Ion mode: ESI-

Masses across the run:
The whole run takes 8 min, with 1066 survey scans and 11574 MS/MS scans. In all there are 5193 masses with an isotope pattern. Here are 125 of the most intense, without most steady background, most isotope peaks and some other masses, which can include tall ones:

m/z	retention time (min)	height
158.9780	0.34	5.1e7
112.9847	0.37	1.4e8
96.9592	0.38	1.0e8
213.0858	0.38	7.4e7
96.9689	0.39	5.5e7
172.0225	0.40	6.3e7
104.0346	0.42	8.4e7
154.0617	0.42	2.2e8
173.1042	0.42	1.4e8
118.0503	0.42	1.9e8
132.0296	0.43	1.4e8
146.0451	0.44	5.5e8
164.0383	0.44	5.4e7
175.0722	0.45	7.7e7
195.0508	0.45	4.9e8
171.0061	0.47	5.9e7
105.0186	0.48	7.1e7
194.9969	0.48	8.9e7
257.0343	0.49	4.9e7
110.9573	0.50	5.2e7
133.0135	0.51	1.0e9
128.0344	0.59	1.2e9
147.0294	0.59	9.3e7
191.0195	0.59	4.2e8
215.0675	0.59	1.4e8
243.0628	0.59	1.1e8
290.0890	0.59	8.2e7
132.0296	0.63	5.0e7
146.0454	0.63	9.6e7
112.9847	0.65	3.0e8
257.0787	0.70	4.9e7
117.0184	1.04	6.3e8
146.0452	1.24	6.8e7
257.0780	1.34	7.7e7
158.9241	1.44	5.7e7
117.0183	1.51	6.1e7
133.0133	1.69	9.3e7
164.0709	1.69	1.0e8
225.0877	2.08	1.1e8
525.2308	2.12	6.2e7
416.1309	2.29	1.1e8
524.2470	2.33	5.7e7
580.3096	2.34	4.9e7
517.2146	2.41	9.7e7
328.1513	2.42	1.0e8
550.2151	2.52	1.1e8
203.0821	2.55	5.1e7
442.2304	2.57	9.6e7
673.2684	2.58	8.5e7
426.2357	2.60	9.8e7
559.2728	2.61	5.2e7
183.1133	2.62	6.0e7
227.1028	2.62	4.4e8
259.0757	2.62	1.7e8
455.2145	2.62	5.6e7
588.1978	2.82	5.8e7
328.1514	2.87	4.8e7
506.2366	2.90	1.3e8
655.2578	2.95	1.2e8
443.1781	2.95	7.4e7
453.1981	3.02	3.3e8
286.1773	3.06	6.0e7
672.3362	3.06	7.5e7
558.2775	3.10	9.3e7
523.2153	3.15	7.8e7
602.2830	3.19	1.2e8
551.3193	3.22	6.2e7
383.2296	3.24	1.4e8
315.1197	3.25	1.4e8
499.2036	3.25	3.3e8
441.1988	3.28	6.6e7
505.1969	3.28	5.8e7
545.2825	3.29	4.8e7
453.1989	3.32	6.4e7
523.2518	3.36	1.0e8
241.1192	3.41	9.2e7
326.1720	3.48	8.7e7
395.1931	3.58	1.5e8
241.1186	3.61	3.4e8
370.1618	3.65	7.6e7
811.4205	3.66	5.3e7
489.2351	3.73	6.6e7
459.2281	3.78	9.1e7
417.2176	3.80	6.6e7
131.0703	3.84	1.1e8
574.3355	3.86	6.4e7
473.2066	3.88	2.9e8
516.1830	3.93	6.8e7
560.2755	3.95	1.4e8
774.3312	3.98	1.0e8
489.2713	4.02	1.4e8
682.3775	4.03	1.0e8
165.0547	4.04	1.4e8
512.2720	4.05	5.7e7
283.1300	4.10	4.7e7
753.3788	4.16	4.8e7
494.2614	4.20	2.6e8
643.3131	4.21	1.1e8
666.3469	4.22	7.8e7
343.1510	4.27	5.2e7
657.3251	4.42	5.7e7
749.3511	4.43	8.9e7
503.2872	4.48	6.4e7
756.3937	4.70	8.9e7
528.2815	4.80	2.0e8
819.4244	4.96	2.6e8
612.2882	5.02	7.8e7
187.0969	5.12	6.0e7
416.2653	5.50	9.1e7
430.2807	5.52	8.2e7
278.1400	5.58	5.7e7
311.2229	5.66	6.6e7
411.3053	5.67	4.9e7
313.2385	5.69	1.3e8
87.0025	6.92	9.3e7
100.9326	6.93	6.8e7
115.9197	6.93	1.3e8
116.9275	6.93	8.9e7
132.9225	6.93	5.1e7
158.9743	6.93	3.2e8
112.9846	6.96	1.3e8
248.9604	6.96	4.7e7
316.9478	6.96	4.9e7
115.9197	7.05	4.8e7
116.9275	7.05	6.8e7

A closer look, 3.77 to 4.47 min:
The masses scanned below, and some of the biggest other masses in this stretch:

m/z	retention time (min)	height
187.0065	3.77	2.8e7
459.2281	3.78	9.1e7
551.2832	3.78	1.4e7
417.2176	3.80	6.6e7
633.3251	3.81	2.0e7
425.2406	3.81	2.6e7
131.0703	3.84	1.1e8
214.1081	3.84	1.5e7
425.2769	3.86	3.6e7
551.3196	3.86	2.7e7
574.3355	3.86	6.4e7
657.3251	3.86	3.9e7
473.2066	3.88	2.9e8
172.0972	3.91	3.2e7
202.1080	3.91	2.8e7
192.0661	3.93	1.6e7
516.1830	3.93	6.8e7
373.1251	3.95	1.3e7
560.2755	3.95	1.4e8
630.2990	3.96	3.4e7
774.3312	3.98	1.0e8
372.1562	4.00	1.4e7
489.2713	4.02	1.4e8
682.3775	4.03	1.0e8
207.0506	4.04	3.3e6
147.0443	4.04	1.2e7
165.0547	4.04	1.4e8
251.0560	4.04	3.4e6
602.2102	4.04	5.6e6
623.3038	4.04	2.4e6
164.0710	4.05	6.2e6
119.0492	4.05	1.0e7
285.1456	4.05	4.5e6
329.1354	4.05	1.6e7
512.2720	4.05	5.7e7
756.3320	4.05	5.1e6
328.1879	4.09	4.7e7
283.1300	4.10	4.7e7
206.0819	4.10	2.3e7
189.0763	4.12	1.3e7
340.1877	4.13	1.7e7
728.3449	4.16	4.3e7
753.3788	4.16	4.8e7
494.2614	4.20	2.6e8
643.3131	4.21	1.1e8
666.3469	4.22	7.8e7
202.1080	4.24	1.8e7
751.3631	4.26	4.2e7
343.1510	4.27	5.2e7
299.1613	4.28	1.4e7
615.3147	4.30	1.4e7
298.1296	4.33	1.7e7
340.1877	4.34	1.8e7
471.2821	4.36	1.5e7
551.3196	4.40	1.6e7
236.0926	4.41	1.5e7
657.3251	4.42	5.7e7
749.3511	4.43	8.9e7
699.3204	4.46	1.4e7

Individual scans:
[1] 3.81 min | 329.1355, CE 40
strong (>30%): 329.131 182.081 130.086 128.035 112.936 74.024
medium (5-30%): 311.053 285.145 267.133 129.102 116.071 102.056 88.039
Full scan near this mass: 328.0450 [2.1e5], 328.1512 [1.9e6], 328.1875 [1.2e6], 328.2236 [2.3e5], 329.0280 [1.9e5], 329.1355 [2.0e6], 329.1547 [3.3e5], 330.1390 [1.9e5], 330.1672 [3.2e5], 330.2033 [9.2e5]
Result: Best ion formula, uncertain: C14H21N2O7-.
Assigned peaks: 74.024 C2H4NO2-; 88.039 C3H6NO2-; 102.056 C4H8NO2-; 116.071 C5H10NO2-; 128.035 C5H6NO3-; 129.102 C6H13N2O-; 130.086 C6H12NO2- (loss of C8H9NO5); 182.081 C9H12NO3- (loss of C5H9NO4); 267.133 C13H19N2O4- (loss of CH2O3); 285.145 C13H21N2O5- (loss of CO2); 329.131 precursor

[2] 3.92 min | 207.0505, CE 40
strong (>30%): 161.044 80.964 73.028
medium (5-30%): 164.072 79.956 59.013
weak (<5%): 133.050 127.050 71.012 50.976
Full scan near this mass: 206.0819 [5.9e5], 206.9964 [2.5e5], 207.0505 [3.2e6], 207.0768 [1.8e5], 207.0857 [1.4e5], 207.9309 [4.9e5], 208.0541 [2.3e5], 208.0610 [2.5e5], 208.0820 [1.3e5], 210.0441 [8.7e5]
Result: Composition C7H11O7-; not identified further.
Assigned peaks: 59.013 C2H3O2- (loss of C5H8O5); 71.012 C3H3O2- (loss of C4H8O5); 73.028 C3H5O2- (loss of C4H6O5); 133.050 C5H9O4- (loss of C2H2O3); 161.044 C6H9O5- (loss of CH2O2)

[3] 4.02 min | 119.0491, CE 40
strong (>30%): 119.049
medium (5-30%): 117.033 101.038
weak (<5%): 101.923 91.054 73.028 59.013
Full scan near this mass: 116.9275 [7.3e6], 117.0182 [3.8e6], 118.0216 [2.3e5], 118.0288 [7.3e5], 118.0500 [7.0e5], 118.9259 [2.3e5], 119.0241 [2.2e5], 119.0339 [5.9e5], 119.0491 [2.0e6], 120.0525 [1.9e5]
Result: Composition C8H7O-; not identified further.
Assigned peaks: 91.054 C7H7- (loss of CO); 101.038 C8H5- (loss of H2O); 119.049 precursor

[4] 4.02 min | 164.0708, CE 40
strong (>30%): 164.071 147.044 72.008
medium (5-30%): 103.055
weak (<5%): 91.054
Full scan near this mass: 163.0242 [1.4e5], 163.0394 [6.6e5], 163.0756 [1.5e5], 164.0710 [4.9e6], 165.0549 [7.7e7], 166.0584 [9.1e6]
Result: Composition C9H10NO2-; not identified further. Possibly formed in the source.
Assigned peaks: 72.008 C2H2NO2- (loss of C7H8); 103.055 C8H7- (loss of CH3NO2); 147.044 C9H7O2- (loss of NH3); 164.071 precursor

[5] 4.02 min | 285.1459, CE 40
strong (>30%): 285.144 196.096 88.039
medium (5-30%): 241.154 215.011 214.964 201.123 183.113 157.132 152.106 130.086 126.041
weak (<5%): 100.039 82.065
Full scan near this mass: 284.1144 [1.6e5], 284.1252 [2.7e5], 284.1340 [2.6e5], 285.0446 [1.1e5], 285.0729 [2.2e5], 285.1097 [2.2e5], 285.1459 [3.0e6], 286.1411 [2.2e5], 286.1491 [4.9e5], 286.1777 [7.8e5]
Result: This mass peaks at the same time as that of scan 1, which has this ion among its fragments, so it may be a piece formed before the scan. Without that clue: Best ion formula, uncertain: C13H21N2O5-.
Assigned peaks: 88.039 C3H6NO2- (loss of C10H15NO3); 130.086 C6H12NO2- (loss of C7H9NO3); 152.106 C9H14NO- (loss of C4H7NO4); 157.132 C8H17N2O- (loss of C5H4O4); 183.113 C9H15N2O2- (loss of C4H6O3); 196.096 C10H14NO3- (loss of C3H7NO2); 201.123 C9H17N2O3- (loss of C4H4O2); 241.154 C12H21N2O3- (loss of CO2); 285.144 precursor

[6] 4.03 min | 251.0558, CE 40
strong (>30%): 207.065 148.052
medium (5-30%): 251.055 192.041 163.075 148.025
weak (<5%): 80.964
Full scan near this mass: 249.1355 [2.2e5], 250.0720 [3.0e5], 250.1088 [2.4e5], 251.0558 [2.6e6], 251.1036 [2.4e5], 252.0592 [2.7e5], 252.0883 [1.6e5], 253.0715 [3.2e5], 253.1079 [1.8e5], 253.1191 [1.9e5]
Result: Likely formula C12H12O6 ([M-H]-, ion C12H11O6-).
Candidates for C12H12O6 [M-H]-, with the chance of each: COc1cc2c(cc1OC)C(=O)OC(C(=O)O)C2: 0.20; 5-methoxy-2-methyl-3H-1-benzofuran-2,3-dicarboxylic acid, COc1ccc2c(c1)C(C(=O)O)C(C)(C(=O)O)O2: 0.10; 5-(1-carboxycyclopropyl)-2-hydroxy-4-methoxybenzoic acid, COc1cc(O)c(C(=O)O)cc1C1(C(=O)O)CC1: 0.04; something else: 0.66
Assigned peaks: 163.075 C10H11O2- (loss of C2O4); 207.065 C11H11O4- (loss of CO2); 251.055 precursor

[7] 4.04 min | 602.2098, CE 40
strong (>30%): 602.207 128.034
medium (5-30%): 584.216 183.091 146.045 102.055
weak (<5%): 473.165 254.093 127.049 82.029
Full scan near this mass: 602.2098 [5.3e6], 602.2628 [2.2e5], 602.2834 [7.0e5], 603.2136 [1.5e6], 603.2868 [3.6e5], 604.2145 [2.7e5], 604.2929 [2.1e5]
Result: Small ions: 128.034 C5H6NO3-, 102.055 C4H8NO2-. Formula: undetermined. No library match.

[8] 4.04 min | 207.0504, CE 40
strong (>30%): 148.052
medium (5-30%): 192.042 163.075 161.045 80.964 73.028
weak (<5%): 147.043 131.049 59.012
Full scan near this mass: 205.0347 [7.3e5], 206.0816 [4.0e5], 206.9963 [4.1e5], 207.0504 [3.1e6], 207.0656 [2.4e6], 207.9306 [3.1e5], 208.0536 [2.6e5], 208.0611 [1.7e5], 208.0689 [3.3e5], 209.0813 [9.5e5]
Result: Composition C7H11O7-; not identified further. A better scan would help confirm this. Much of the strong signal is not assigned to this ion.

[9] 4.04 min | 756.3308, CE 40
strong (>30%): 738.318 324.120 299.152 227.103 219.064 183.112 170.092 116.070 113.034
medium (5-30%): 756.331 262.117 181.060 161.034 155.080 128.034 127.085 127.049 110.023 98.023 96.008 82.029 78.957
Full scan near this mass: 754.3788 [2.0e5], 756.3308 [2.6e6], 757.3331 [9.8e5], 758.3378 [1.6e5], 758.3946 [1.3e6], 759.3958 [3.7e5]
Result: Neutral losses: H2O to 738.318. Small ions: 116.070 C5H10NO2-, 82.029 C4H4NO-. Ranked ion formulas (unconfirmed): C42H50N3O8S- 0.18. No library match.

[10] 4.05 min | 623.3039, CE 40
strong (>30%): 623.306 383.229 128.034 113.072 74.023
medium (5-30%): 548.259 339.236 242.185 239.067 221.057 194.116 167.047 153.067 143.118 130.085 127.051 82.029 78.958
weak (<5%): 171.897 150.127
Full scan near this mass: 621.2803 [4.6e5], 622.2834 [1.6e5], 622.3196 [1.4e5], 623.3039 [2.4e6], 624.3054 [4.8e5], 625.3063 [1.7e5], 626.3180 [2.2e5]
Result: Small ions: 150.127 C10H16N-, 128.034 C5H6NO3-, 113.072 C5H9N2O-, 82.029 C4H4NO-, 74.023 C2H4NO2-. Commonly read as 74.023 (glycinate), though other structures fit. Formula: undetermined. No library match.

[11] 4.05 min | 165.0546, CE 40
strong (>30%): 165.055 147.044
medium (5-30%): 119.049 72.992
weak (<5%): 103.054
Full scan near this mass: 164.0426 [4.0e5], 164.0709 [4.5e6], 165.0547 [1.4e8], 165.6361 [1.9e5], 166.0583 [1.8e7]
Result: Putatively 3-phenyllactic acid (C9H10O3, [M-H]-): O=C(O)C(O)Cc1ccccc1 The isomer Tropic acid (O=C(O)C(CO)c1ccccc1) fits about as well.
Assigned peaks: 72.992 C2HO3- (loss of C7H8); 103.054 C8H7- (loss of CH2O3); 119.049 C8H7O- (loss of CH2O2); 147.044 C9H7O2- (loss of H2O); 165.055 precursor

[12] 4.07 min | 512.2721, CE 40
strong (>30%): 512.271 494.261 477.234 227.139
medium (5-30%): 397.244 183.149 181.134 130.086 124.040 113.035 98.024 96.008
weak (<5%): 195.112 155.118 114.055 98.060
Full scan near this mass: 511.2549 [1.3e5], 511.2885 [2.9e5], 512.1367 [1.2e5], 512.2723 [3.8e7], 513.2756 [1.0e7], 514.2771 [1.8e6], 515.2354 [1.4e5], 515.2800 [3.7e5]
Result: Likely formula C23H39N5O8 ([M-H]-, ion C23H38N5O8-).
Assigned peaks: 96.008 C4H2NO2-; 98.024 C4H4NO2-; 113.035 C4H5N2O2-; 114.055 C5H8NO2-; 124.040 C6H6NO2-; 130.086 C6H12NO2-; 181.134 C10H17N2O-; 183.149 C10H19N2O-; 227.139 C11H19N2O3-; 477.234 C23H33N4O7- (loss of H2O + NH3); 494.261 C23H36N5O7- (loss of H2O); 512.271 precursor

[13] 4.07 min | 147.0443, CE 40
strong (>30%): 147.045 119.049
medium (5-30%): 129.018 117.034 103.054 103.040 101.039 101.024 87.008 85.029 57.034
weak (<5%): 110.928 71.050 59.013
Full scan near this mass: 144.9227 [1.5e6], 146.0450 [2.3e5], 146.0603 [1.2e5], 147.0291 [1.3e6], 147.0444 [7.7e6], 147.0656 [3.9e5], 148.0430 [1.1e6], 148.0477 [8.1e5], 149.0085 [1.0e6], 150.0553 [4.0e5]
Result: Appears at about the same time as scan 11, and the two masses fit one molecule, C9H10O3, as [M-H]- there and [M-H-H2O]- here. The ion is then C9H7O2-.
Assigned peaks: 101.039 C8H5- (loss of CH2O2); 103.054 C8H7- (loss of CO2); 117.034 C8H5O- (loss of CH2O); 119.049 C8H7O- (loss of CO); 147.045 precursor

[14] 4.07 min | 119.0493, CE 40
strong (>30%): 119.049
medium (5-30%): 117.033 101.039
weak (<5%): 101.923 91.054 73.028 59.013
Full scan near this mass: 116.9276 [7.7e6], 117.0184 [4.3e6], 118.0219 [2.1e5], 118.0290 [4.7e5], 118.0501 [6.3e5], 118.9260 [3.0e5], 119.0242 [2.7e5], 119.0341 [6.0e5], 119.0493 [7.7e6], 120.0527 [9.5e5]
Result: Appears at about the same time as scan 11, which has this ion among its fragments, so it may be a piece broken off in the ion source. From this scan alone: Composition C8H7O-; not identified further.
Assigned peaks: 91.054 C7H7- (loss of CO); 101.039 C8H5- (loss of H2O); 119.049 precursor

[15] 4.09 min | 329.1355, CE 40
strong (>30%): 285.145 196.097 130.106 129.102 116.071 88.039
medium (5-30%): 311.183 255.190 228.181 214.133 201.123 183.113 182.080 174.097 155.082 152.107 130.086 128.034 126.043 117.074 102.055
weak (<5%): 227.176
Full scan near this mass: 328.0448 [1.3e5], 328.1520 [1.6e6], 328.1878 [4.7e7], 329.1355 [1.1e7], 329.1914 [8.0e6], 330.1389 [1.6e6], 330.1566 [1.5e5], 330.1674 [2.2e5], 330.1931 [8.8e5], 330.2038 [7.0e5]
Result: Best ion formula, uncertain: C14H21N2O7-. A better scan would help confirm this.
Assigned peaks: 88.039 C3H6NO2-; 102.055 C4H8NO2-; 116.071 C5H10NO2-; 128.034 C5H6NO3-; 129.102 C6H13N2O-; 130.086 C6H12NO2- (loss of C8H9NO5); 152.107 C9H14NO- (loss of C5H7NO6); 155.082 C7H11N2O2- (loss of C7H10O5); 182.080 C9H12NO3- (loss of C5H9NO4); 183.113 C9H15N2O2- (loss of C5H6O5); 196.097 C10H14NO3- (loss of C4H7NO4); 201.123 C9H17N2O3- (loss of C5H4O4); 285.145 C13H21N2O5- (loss of CO2)

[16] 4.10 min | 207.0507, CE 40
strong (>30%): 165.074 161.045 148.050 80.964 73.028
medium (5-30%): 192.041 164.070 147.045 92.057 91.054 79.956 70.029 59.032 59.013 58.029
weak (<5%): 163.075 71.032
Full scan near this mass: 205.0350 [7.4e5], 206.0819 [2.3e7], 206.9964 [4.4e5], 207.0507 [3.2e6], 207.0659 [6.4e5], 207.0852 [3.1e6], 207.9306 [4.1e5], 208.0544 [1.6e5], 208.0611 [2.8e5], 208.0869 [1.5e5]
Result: Composition C7H11O7-; not identified further. A better scan would help confirm this. Much of the strong signal is not assigned to this ion. The spectrum may be mixed.

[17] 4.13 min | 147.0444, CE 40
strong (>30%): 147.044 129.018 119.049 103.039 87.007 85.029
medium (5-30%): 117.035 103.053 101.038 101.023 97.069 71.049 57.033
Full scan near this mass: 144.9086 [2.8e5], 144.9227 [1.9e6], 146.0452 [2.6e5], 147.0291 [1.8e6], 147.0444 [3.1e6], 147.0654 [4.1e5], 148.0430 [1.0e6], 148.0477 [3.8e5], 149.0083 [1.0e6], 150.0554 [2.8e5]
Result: Appears at about the same time as scan 11, and together they fit one molecule, C9H10O3, as [M-H]- there and [M-H-H2O]- here. So this ion is probably C9H7O2-.

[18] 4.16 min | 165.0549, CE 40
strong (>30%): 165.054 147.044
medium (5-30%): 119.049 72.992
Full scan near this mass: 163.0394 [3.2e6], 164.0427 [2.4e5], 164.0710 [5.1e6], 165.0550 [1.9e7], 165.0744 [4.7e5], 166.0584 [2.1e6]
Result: [M-H]-, C9H10O3, O=C(O)C(O)Cc1ccccc1, 3-phenyllactic acid [level 2] The isomer Tropic acid (O=C(O)C(CO)c1ccccc1) fits about as well.
Assigned peaks: 72.992 C2HO3- (loss of C7H8); 119.049 C8H7O- (loss of CH2O2); 147.044 C9H7O2- (loss of H2O); 165.054 precursor

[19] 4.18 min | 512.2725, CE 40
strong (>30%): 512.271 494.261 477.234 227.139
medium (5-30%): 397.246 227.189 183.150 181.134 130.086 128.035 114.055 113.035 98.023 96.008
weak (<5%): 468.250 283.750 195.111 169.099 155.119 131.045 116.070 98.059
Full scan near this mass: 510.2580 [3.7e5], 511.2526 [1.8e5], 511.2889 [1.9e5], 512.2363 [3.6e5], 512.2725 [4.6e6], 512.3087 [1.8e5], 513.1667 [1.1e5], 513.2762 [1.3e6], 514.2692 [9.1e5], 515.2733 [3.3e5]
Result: Likely formula C23H39N5O8 ([M-H]-, ion C23H38N5O8-).
Assigned peaks: 96.008 C4H2NO2-; 98.023 C4H4NO2-; 98.059 C5H8NO-; 113.035 C4H5N2O2-; 114.055 C5H8NO2-; 128.035 C5H6NO3-; 130.086 C6H12NO2-; 181.134 C10H17N2O-; 183.150 C10H19N2O-; 227.139 C11H19N2O3-; 477.234 C23H33N4O7- (loss of H2O + NH3); 494.261 C23H36N5O7- (loss of H2O); 512.271 precursor

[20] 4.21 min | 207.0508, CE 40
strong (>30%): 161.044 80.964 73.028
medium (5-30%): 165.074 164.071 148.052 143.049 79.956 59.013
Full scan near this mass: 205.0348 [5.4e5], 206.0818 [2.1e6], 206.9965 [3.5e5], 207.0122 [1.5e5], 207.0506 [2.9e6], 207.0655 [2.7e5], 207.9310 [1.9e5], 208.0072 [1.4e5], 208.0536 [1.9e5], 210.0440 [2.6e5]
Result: Composition C7H11O7-; not identified further.
Assigned peaks: 59.013 C2H3O2- (loss of C5H8O5); 73.028 C3H5O2- (loss of C4H6O5); 161.044 C6H9O5- (loss of CH2O2)

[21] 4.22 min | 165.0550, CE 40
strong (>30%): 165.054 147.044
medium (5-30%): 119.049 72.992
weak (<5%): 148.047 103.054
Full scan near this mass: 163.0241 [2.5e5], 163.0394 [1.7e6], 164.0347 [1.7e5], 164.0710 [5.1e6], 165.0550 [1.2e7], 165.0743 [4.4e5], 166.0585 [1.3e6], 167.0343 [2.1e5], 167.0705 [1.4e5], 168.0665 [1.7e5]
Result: 3-phenyllactic acid, C9H10O3, [M-H]-, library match (level 2). SMILES O=C(O)C(O)Cc1ccccc1 Alternative with the same formula: Tropic acid (O=C(O)C(CO)c1ccccc1).
Assigned peaks: 72.992 C2HO3- (loss of C7H8); 103.054 C8H7- (loss of CH2O3); 119.049 C8H7O- (loss of CH2O2); 147.044 C9H7O2- (loss of H2O); 165.054 precursor

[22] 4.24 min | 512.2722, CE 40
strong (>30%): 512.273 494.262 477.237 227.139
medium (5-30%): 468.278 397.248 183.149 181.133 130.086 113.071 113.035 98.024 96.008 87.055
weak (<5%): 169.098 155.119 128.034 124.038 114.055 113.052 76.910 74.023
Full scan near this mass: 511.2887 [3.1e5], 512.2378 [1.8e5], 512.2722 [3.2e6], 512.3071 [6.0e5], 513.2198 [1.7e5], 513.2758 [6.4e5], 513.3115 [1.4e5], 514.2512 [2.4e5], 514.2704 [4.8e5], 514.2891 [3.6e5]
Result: Neutral losses: CO2 to 468.278. Small ions: 113.071 C5H9N2O-, 98.024 C4H4NO2-, 96.008 C4H2NO2-, 87.055 C3H7N2O-. Formula: undetermined. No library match.

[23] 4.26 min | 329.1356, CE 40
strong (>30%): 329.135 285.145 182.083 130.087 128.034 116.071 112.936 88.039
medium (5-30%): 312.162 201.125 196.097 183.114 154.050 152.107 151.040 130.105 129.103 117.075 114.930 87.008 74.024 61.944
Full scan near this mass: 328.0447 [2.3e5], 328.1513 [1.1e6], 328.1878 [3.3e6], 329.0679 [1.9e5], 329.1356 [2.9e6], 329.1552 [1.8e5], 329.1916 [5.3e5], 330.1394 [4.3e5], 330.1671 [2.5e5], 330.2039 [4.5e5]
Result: Best ion formula, uncertain: C14H21N2O7-.
Assigned peaks: 74.024 C2H4NO2-; 87.008 C3H3O3-; 88.039 C3H6NO2-; 116.071 C5H10NO2-; 128.034 C5H6NO3-; 129.103 C6H13N2O-; 130.087 C6H12NO2- (loss of C8H9NO5); 151.040 C8H7O3- (loss of C6H14N2O4); 152.107 C9H14NO- (loss of C5H7NO6); 154.050 C7H8NO3- (loss of C7H13NO4); 183.114 C9H15N2O2- (loss of C5H6O5); 196.097 C10H14NO3- (loss of C4H7NO4); 285.145 C13H21N2O5- (loss of CO2); 329.135 precursor

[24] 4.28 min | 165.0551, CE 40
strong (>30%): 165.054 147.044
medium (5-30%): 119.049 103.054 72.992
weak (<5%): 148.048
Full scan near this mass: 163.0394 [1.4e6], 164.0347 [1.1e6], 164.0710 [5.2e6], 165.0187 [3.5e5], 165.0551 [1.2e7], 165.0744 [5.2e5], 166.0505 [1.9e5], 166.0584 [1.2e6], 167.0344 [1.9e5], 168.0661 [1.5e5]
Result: [M-H]- of 3-phenyllactic acid (C9H10O3); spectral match. O=C(O)C(O)Cc1ccccc1 The isomer Tropic acid (O=C(O)C(CO)c1ccccc1) fits about as well.
Assigned peaks: 72.992 C2HO3- (loss of C7H8); 103.054 C8H7- (loss of CH2O3); 119.049 C8H7O- (loss of CH2O2); 147.044 C9H7O2- (loss of H2O); 165.054 precursor

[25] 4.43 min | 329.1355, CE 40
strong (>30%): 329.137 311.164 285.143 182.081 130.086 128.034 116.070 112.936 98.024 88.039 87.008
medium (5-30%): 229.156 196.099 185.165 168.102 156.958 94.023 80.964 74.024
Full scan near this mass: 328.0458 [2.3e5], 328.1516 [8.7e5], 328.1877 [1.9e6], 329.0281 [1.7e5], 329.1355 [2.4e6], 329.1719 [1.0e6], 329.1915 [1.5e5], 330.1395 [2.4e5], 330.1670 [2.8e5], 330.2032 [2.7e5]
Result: Neutral losses: CO2 to 285.143. Small ions: 128.034 C5H6NO3-, 116.070 C5H10NO2-, 98.024 C4H4NO2-, 88.039 C3H6NO2-, 87.008 C3H3O3-, 74.024 C2H4NO2-. Commonly read as 74.024 (glycinate), though other structures fit. Formula: undetermined. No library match.

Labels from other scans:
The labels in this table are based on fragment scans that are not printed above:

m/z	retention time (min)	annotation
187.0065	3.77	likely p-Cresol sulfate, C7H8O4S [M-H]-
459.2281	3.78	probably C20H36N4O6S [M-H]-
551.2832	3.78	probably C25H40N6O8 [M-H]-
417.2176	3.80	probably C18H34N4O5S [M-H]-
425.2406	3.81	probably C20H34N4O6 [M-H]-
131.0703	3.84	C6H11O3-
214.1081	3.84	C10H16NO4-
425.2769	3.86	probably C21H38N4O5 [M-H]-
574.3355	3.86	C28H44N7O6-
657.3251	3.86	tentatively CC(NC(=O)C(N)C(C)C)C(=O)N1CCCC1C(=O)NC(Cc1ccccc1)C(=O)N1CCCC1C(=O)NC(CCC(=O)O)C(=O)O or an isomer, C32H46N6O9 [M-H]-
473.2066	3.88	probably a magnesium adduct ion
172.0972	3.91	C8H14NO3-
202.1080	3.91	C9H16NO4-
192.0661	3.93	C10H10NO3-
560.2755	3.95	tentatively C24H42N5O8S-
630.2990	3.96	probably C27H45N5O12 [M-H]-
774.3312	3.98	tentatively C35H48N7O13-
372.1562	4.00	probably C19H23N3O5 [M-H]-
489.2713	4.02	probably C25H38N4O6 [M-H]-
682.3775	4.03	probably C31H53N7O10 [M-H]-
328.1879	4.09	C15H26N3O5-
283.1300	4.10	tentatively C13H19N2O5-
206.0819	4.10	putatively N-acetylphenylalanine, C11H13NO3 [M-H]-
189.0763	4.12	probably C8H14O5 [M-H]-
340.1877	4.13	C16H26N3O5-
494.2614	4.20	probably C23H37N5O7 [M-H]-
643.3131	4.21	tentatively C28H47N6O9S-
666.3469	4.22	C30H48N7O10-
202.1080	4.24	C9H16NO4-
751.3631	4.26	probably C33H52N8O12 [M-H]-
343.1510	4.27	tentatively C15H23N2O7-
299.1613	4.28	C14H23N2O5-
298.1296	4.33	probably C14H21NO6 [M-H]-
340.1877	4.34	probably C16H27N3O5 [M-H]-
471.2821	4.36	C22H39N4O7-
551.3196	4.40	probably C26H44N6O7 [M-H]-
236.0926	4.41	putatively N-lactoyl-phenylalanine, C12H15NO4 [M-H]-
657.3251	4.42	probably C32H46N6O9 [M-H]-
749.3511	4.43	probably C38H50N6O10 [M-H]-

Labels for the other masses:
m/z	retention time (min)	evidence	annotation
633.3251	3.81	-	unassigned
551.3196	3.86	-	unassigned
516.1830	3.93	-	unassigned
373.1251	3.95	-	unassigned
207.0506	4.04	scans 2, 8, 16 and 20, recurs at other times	C7H11O7- (perhaps background, or a peak's tail)
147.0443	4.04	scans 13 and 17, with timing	probably [M-H-H2O]- of the molecule that gives 165.0547 (putatively 3-phenyllactic acid or an isomer)
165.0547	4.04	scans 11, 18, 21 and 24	putatively 3-phenyllactic acid or an isomer, C9H10O3 [M-H]-
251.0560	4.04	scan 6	probably C12H12O6 [M-H]-
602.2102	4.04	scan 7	unassigned
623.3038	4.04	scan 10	unassigned
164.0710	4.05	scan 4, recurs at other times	C9H10NO2- (perhaps background, or a peak's tail)
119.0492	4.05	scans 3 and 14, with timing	C8H7O-, probably an in-source fragment of the molecule that gives 165.0547 (putatively 3-phenyllactic acid or an isomer)
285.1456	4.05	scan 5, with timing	C13H21N2O5-, probably an in-source fragment of the molecule that gives 329.1354 (tentatively C14H21N2O7-)
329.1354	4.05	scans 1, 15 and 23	tentatively C14H21N2O7-
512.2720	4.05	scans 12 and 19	probably C23H39N5O8 [M-H]-
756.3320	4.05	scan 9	unassigned
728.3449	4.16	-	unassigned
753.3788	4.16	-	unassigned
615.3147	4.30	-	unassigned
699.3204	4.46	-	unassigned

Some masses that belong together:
- At 4.04 min, 3 masses probably come from one molecule, putatively 3-phenyllactic acid or an isomer (C9H10O3): 165.0547 [M-H]-, 147.0443 [M-H-H2O]- and 119.0492 fragment.